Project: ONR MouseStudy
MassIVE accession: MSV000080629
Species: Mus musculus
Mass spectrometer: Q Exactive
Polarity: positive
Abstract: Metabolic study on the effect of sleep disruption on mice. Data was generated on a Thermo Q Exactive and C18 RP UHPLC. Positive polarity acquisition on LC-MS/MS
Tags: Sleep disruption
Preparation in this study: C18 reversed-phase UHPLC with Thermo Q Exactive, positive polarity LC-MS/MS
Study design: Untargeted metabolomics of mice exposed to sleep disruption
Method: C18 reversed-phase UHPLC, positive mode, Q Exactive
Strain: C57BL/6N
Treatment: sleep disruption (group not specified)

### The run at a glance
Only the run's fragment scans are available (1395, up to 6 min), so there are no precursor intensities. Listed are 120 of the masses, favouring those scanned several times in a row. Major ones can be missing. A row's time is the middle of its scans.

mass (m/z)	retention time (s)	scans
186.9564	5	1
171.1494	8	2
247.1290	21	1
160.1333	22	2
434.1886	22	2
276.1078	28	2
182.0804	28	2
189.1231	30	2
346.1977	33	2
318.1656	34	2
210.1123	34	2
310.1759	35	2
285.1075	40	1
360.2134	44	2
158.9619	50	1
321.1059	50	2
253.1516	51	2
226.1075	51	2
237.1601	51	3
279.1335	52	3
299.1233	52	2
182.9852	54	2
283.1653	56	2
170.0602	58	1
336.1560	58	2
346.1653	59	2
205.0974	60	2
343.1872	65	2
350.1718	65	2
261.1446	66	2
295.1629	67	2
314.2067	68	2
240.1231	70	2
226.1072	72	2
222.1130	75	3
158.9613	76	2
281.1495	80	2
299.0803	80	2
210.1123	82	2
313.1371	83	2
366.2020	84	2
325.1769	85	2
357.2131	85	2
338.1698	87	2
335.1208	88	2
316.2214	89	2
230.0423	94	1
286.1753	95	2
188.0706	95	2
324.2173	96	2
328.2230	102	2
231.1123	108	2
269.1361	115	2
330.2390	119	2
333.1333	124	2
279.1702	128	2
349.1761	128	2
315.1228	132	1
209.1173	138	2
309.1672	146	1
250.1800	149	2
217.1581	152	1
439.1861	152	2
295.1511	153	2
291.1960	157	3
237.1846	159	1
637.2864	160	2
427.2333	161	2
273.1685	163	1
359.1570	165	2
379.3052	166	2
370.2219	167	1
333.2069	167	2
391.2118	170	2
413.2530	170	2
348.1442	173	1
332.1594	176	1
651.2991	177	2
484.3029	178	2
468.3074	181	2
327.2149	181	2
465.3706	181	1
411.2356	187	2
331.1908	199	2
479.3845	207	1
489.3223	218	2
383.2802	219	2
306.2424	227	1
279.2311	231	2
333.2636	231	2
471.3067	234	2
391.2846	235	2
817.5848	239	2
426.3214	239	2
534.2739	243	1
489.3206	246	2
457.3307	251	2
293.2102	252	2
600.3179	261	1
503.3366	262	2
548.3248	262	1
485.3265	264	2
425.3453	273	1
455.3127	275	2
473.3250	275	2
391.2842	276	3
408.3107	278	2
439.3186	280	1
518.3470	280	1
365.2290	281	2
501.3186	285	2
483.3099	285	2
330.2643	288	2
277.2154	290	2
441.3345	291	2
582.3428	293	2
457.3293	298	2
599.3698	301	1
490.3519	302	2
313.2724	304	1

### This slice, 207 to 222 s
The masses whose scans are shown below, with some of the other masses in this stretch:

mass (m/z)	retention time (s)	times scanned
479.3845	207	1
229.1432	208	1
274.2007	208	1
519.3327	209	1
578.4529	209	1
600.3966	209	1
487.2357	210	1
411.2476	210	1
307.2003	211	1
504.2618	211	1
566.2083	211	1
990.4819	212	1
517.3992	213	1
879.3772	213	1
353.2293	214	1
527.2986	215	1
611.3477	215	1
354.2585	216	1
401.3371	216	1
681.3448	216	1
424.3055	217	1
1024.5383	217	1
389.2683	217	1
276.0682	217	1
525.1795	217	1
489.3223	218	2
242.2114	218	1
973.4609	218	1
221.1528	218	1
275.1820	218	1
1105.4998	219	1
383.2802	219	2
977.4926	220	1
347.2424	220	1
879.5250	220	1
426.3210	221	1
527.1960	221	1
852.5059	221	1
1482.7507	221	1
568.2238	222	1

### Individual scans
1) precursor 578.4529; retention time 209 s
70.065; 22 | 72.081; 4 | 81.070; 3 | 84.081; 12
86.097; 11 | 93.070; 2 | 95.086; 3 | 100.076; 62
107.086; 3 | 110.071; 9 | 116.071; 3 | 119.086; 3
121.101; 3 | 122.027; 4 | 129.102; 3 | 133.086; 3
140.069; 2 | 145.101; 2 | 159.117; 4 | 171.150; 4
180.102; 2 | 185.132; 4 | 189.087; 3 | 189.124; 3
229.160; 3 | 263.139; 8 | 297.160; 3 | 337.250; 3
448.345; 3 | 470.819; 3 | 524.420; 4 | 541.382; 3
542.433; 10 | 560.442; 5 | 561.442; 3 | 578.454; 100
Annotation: Tentatively N-acetyl-spermidine-CA, CC(=O)NCCCCNCCCNC(=O)CCC(C)C1CCC2C3C(O)CC4CC(O)CCC4(C)C3CC(O)C12C or a related isomer (C33H59N3O5, [M+H]+). (p = 0.58).
Chance of each structure for C33H59N3O5 [M+H]+:
N-acetyl-spermidine-CA, CC(=O)NCCCCNCCCNC(=O)CCC(C)C1CCC2C3C(O)CC4CC(O)CCC4(C)C3CC(O)C12C, p=0.14
something else, p=0.86
Peak assignments:
70.065 C4H8N+
72.081 C4H10N+
81.070 C6H9+
84.081 C5H10N+
86.097 C5H12N+
95.086 C7H11+
100.076 C5H10NO+
107.086 C8H11+
110.071 C5H8N3+
116.071 C5H10NO2+
119.086 C9H11+
129.102 C6H13N2O+
145.101 C11H13+
159.117 C12H15+
171.150 C9H19N2O+
180.102 C10H14NO2+
185.132 C14H17+
189.087 C7H13N2O4+
189.124 C8H17N2O3+
229.160 C16H21O+
263.139 C14H19N2O3+
297.160 C18H21N2O2+
337.250 C19H33N2O3+
524.420 C33H54N3O2+ (3 H2O lost)
542.433 C33H56N3O3+ (2 H2O lost)
560.442 C33H58N3O4+ (H2O lost)
578.454 C33H60N3O5+ precursor

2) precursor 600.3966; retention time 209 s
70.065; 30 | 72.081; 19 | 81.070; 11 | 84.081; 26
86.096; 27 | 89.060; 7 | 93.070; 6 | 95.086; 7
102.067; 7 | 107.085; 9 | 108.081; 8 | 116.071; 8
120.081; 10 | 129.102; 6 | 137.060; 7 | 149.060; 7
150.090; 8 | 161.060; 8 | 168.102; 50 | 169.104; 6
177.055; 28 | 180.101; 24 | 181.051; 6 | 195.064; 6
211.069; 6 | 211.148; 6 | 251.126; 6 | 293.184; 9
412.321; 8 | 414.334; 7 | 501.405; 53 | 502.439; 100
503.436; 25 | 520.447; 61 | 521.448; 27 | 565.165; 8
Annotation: Fragments with one fitting formula: 120.081 C8H10N+, 116.071 C5H10NO2+, 108.081 C7H10N+, 107.085 C8H11+, 95.086 C7H11+, 93.070 C7H9+, 89.060 C4H9O2+, 86.096 C5H12N+, 84.081 C5H10N+, 81.070 C6H9+, 72.081 C4H10N+, 70.065 C4H8N+. Possible markers: 86.096 (leucine or isoleucine immonium), 84.081 (lysine or pipecolate immonium), 70.065 (proline immonium). Formula: undetermined. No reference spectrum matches.

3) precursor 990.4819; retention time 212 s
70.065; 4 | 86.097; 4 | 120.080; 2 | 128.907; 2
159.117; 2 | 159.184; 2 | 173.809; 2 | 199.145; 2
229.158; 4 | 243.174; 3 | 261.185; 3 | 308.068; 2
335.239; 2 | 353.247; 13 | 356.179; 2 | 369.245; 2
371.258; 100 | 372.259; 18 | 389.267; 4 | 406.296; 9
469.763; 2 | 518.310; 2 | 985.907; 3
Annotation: Tentative composition C51H64N11O10+. This spectrum alone may not be enough to confirm it. (p = 0.54).
Peak assignments:
70.065 C4H8N+
86.097 C5H12N+
229.158 C16H21O+
371.258 C24H35O3+

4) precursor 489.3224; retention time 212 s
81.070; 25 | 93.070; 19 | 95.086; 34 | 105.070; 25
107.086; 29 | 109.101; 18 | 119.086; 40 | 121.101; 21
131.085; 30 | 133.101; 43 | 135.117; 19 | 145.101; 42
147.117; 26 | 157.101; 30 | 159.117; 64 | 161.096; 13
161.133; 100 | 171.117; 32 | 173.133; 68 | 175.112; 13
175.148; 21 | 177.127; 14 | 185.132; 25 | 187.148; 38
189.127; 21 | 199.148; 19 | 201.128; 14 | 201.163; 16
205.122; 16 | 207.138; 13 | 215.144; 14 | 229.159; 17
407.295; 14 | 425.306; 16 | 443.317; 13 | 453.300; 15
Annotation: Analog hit: 11-Anhydro-16-oxoalisol A | CC(CC(O)C(O)C(C)(C)O)C1=C2C=CC3C4(C)CCC(=O)C(C)(C)C4CCC3(C)C2(C)CC1=O | [M+H]+ | delta +1.9793 | +O -CH2. So [M+H]+ of C29H44O6. The formula is firmer than the structure.
Peak assignments:
81.070 C6H9+
93.070 C7H9+
95.086 C7H11+
105.070 C8H9+
107.086 C8H11+
109.101 C8H13+
119.086 C9H11+
131.085 C10H11+
135.117 C10H15+
145.101 C11H13+
147.117 C11H15+
157.101 C12H13+
159.117 C12H15+
161.096 C11H13O+
161.133 C12H17+
171.117 C13H15+
173.133 C13H17+
175.112 C12H15O+
185.132 C14H17+
187.148 C14H19+
189.127 C13H17O+
199.148 C15H19+
201.128 C14H17O+
205.122 C13H17O2+
207.138 C13H19O2+
215.144 C15H19O+
229.159 C16H21O+

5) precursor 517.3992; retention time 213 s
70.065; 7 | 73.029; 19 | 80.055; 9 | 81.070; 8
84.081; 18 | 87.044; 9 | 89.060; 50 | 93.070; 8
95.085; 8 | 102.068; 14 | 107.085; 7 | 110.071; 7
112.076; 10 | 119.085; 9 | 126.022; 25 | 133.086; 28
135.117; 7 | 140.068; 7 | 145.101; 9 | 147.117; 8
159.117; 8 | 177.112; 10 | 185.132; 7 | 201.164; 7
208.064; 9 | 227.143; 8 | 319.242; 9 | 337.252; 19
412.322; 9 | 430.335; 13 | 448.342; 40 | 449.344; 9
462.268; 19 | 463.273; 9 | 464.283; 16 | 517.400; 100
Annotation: Fragments with one fitting formula: 159.117 C12H15+, 147.117 C11H15+, 145.101 C11H13+, 135.117 C10H15+, 119.085 C9H11+, 107.085 C8H11+, 95.085 C7H11+, 93.070 C7H9+, 89.060 C4H9O2+, 87.044 C4H7O2+, 84.081 C5H10N+, 81.070 C6H9+, 73.029 C3H5O2+, 70.065 C4H8N+. Possible markers: 89.060 (polyethylene glycol unit), 84.081 (lysine or pipecolate immonium). Formula: undetermined. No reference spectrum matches.

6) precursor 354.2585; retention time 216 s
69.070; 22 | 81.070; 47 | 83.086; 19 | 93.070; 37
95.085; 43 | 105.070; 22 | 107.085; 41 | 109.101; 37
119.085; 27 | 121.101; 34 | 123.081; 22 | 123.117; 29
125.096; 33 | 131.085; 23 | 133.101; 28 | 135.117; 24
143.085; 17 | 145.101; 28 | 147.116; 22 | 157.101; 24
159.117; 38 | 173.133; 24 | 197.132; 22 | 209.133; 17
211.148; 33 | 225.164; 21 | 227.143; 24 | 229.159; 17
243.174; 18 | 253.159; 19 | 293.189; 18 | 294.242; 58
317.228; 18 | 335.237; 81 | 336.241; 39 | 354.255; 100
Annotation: Fragments with one fitting formula: 147.116 C11H15+, 145.101 C11H13+, 143.085 C11H11+, 135.117 C10H15+, 131.085 C10H11+, 123.117 C9H15+, 119.085 C9H11+, 109.101 C8H13+, 107.085 C8H11+, 105.070 C8H9+, 95.085 C7H11+, 93.070 C7H9+, 83.086 C6H11+, 81.070 C6H9+, 69.070 C5H9+. Formula: undetermined. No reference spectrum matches.

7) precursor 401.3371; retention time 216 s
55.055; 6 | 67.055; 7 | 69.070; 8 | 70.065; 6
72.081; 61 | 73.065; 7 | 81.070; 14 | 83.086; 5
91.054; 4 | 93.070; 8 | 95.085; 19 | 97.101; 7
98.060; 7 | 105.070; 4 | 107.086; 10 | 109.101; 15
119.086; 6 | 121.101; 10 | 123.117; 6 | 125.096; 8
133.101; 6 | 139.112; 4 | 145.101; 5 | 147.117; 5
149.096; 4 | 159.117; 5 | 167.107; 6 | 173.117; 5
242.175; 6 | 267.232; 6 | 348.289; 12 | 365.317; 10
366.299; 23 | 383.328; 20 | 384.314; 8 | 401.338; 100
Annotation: C22H45N2O4+; most likely C22H44N2O4 as [M+H]+. No structure assigned. (p = 0.94).
Peak assignments:
55.055 C4H7+
67.055 C5H7+
69.070 C5H9+
70.065 C4H8N+
72.081 C4H10N+
73.065 C4H9O+
81.070 C6H9+
83.086 C6H11+
91.054 C7H7+
93.070 C7H9+
95.085 C7H11+
97.101 C7H13+
98.060 C5H8NO+
105.070 C8H9+
107.086 C8H11+
109.101 C8H13+
119.086 C9H11+
123.117 C9H15+
125.096 C8H13O+
139.112 C9H15O+
145.101 C11H13+
147.117 C11H15+
149.096 C10H13O+
159.117 C12H15+
167.107 C10H15O2+
173.117 C9H17O3+
242.175 C13H24NO3+
267.232 C17H31O2+
348.289 C22H38NO2+ (2 H2O + NH3 lost)
365.317 C22H41N2O2+ (2 H2O lost)
366.299 C22H40NO3+ (H2O + NH3 lost)
383.328 C22H43N2O3+ (H2O lost)
401.338 C22H45N2O4+ precursor

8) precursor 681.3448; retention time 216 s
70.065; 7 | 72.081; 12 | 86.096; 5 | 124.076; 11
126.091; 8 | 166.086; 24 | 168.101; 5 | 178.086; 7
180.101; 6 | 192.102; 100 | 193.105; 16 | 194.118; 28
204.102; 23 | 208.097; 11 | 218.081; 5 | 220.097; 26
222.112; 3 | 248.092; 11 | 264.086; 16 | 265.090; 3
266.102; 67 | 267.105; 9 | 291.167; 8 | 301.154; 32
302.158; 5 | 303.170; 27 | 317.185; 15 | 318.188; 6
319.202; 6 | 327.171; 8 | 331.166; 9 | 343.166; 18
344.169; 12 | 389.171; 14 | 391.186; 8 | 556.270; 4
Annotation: Fragments with one fitting formula: 86.096 C5H12N+, 72.081 C4H10N+, 70.065 C4H8N+. Formula: undetermined. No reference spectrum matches.

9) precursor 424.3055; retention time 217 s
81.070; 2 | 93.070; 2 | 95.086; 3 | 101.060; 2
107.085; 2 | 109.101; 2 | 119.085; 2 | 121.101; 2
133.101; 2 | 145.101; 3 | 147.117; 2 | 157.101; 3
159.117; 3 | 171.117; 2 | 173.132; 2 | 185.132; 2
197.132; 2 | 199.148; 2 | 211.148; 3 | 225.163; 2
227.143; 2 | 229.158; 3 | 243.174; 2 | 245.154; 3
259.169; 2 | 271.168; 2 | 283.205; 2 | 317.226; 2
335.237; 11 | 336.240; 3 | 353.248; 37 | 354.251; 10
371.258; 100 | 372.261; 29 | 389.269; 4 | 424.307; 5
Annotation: [M+NH4]+ of C24H38O5; probably 3-Dehydrocholic acid, CC(CCC(=O)O)C1CCC2C3C(O)CC4CC(=O)CCC4(C)C3CC(O)C12C or a near isomer. (p = 0.88). Class: Steroids and steroid derivatives.
Chance of each structure for C24H38O5 [M+NH4]+:
3-Dehydrocholic acid, CC(CCC(=O)O)C1CCC2C3C(O)CC4CC(=O)CCC4(C)C3CC(O)C12C, p=0.39
something else, p=0.61
Peak assignments:
335.237 C24H31O+
353.248 C24H33O2+
371.258 C24H35O3+ (2 H2O + NH3 lost)
389.269 C24H37O4+ (H2O + NH3 lost)
424.307 C24H42NO5+ precursor

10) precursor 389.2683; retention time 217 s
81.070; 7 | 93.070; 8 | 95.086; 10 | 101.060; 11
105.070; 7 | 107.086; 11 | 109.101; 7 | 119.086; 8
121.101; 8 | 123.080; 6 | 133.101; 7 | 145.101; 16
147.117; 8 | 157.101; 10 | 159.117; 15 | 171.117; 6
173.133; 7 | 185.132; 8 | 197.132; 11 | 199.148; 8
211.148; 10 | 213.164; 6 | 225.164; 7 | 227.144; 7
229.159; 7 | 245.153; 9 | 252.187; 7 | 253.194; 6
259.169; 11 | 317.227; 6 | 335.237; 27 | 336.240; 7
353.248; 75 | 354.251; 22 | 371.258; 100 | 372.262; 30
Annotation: Appears at about the same time as scan 9, and the two masses fit one molecule, C24H38O5, as [M+NH4]+ there and [M+H-H2O]+ here. That would make the ion C24H37O4+.
Peak assignments:
81.070 C6H9+
93.070 C7H9+
95.086 C7H11+
101.060 C5H9O2+
105.070 C8H9+
107.086 C8H11+
109.101 C8H13+
119.086 C9H11+
123.080 C8H11O+
145.101 C11H13+
147.117 C11H15+
157.101 C12H13+
159.117 C12H15+
171.117 C13H15+
173.133 C13H17+
185.132 C14H17+
197.132 C15H17+
199.148 C15H19+
211.148 C16H19+
213.164 C16H21+
225.164 C17H21+
227.144 C16H19O+
229.159 C16H21O+
245.153 C16H21O2+
253.194 C19H25+
259.169 C17H23O2+
317.227 C24H29+
335.237 C24H31O+ (3 H2O lost)
353.248 C24H33O2+ (2 H2O lost)
371.258 C24H35O3+ (H2O lost)

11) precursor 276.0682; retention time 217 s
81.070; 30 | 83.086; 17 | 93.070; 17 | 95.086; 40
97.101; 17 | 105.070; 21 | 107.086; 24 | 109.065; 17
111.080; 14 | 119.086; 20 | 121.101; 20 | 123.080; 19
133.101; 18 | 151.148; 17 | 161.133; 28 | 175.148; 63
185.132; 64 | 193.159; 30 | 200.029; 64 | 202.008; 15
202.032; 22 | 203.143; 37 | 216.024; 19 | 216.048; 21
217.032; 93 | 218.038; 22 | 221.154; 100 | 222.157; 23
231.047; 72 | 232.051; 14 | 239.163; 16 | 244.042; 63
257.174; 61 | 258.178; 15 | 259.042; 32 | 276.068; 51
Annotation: Tentative composition C14H14NO3S+. This scan alone may not settle the call.

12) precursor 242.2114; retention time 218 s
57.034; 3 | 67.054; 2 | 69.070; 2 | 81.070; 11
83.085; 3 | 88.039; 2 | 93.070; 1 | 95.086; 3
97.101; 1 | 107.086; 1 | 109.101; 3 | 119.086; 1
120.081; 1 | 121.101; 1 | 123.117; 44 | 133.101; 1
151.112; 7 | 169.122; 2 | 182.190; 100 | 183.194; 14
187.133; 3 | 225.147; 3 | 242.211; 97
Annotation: C14H28NO2+; most likely C14H27NO2 as [M+H]+. No structure assigned. (p = 0.91).
Peak assignments:
81.070 C6H9+
123.117 C9H15+
182.190 C12H24N+ (C2H4O2 lost)
242.211 C14H28NO2+ precursor

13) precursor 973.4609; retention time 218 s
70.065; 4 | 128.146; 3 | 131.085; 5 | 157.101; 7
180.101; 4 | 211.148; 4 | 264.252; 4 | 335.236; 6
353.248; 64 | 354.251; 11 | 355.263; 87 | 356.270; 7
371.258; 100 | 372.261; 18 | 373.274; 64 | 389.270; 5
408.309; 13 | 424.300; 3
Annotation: Composition C48H77O16S2+; not identified further. (p = 0.95). Class: Steroids and steroid derivatives. Another ion of the same compound would help confirm this.
Peak assignments:
131.085 C10H11+
157.101 C12H13+
335.236 C24H31O+
353.248 C24H33O2+
355.263 C24H35O2+
371.258 C24H35O3+
373.274 C24H37O3+

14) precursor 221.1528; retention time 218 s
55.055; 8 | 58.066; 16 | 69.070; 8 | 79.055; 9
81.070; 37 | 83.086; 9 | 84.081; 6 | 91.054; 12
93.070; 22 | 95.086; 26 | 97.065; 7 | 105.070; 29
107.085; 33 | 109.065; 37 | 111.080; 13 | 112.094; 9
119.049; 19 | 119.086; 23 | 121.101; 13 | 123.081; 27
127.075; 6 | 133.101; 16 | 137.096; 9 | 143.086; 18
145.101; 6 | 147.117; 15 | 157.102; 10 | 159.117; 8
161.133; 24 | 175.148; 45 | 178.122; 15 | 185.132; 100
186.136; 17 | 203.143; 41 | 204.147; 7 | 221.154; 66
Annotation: Composition C14H21O2+; not identified further. (p = 0.99).
Peak assignments:
55.055 C4H7+
69.070 C5H9+
79.055 C6H7+
81.070 C6H9+
83.086 C6H11+
91.054 C7H7+
93.070 C7H9+
95.086 C7H11+
97.065 C6H9O+
105.070 C8H9+
107.085 C8H11+
109.065 C7H9O+
111.080 C7H11O+
119.049 C8H7O+
119.086 C9H11+
123.081 C8H11O+ (C6H10O lost)
127.075 C7H11O2+ (C7H10 lost)
137.096 C9H13O+ (C5H8O lost)
143.086 C11H11+
145.101 C11H13+ (C3H8O2 lost)
147.117 C11H15+ (C3H6O2 lost)
157.102 C12H13+
159.117 C12H15+ (C2H6O2 lost)
161.133 C12H17+ (C2H4O2 lost)
175.148 C13H19+ (CH2O2 lost)
185.132 C14H17+ (2 H2O lost)
203.143 C14H19O+ (H2O lost)
221.154 C14H21O2+ precursor

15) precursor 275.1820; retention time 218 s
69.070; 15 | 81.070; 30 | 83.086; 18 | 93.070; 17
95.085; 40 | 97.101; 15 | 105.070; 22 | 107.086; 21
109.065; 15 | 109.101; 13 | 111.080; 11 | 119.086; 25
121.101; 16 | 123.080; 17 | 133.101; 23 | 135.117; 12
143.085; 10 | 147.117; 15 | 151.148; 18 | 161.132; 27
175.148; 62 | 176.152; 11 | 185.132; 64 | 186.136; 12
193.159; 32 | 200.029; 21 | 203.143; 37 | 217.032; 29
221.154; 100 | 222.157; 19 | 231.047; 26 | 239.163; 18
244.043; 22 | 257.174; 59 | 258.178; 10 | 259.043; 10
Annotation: Fragments with one fitting formula: 161.132 C12H17+, 151.148 C11H19+, 147.117 C11H15+, 143.085 C11H11+, 135.117 C10H15+, 119.086 C9H11+, 109.101 C8H13+, 107.086 C8H11+, 105.070 C8H9+, 97.101 C7H13+, 95.085 C7H11+, 93.070 C7H9+, 83.086 C6H11+, 81.070 C6H9+, 69.070 C5H9+. Formula: undetermined. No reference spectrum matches.

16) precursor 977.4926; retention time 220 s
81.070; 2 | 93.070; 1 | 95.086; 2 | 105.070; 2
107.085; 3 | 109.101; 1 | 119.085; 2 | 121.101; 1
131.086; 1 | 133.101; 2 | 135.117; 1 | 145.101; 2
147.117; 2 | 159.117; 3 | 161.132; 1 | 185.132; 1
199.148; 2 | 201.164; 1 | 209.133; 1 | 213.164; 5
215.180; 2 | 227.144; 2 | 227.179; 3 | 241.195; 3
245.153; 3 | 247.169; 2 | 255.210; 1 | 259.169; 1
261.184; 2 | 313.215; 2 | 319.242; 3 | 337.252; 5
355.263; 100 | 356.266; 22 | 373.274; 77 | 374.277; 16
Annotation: Composition C48H81O16S2+; not identified further. (p = 1.00). Class: Steroids and steroid derivatives.
Chance of each structure for C24H40O8S [2M+H]+:
Cholic acid 3-sulfate, CC(CCC(=O)O)C1CCC2C3C(O)CC4CC(OS(=O)(=O)O)CCC4(C)C3CC(O)C12C, p=0.13
something else, p=0.87
Peak assignments:
213.164 C16H21+
337.252 C24H33O+
355.263 C24H35O2+
373.274 C24H37O3+

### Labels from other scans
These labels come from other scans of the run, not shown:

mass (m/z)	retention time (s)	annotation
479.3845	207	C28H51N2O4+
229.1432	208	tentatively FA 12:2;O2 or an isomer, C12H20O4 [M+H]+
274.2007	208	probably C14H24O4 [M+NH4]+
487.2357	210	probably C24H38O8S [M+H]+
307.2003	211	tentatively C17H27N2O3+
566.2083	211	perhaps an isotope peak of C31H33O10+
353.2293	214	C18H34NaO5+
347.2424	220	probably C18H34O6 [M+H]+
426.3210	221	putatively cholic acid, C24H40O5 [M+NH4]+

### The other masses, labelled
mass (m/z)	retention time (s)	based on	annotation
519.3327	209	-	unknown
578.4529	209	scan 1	tentatively N-acetyl-spermidine-CA or an isomer, C33H59N3O5 [M+H]+
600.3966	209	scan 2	unknown
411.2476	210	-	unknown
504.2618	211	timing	probably [M+NH4]+ of the molecule that gives 487.2357 (C24H38O8S)
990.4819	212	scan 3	tentatively C51H64N11O10+
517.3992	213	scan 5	unknown
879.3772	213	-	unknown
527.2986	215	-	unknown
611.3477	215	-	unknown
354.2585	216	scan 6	unknown
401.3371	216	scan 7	probably C22H44N2O4 [M+H]+
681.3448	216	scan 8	unknown
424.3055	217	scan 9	likely 3-Dehydrocholic acid or an isomer, C24H38O5 [M+NH4]+
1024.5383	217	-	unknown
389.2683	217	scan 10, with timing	probably [M+H-H2O]+ of the molecule that gives 424.3055 (likely 3-Dehydrocholic acid or an isomer)
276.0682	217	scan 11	tentatively C14H14NO3S+
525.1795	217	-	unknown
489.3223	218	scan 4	probably C29H44O6 [M+H]+
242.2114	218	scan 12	probably C14H27NO2 [M+H]+
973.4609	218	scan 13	probably C48H77O16S2+
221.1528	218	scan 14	C14H21O2+
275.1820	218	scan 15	unknown
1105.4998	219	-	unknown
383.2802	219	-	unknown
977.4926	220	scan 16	C48H81O16S2+
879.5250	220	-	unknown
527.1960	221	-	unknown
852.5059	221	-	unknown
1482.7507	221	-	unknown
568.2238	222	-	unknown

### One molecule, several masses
- At 210 s, 2 masses probably come from one molecule, C24H38O8S: 487.2357 [M+H]+ and 504.2618 [M+NH4]+.
- At 217 s, 2 masses probably come from one molecule, likely 3-Dehydrocholic acid or an isomer (C24H38O5): 424.3055 [M+NH4]+ and 389.2683 [M+H-H2O]+.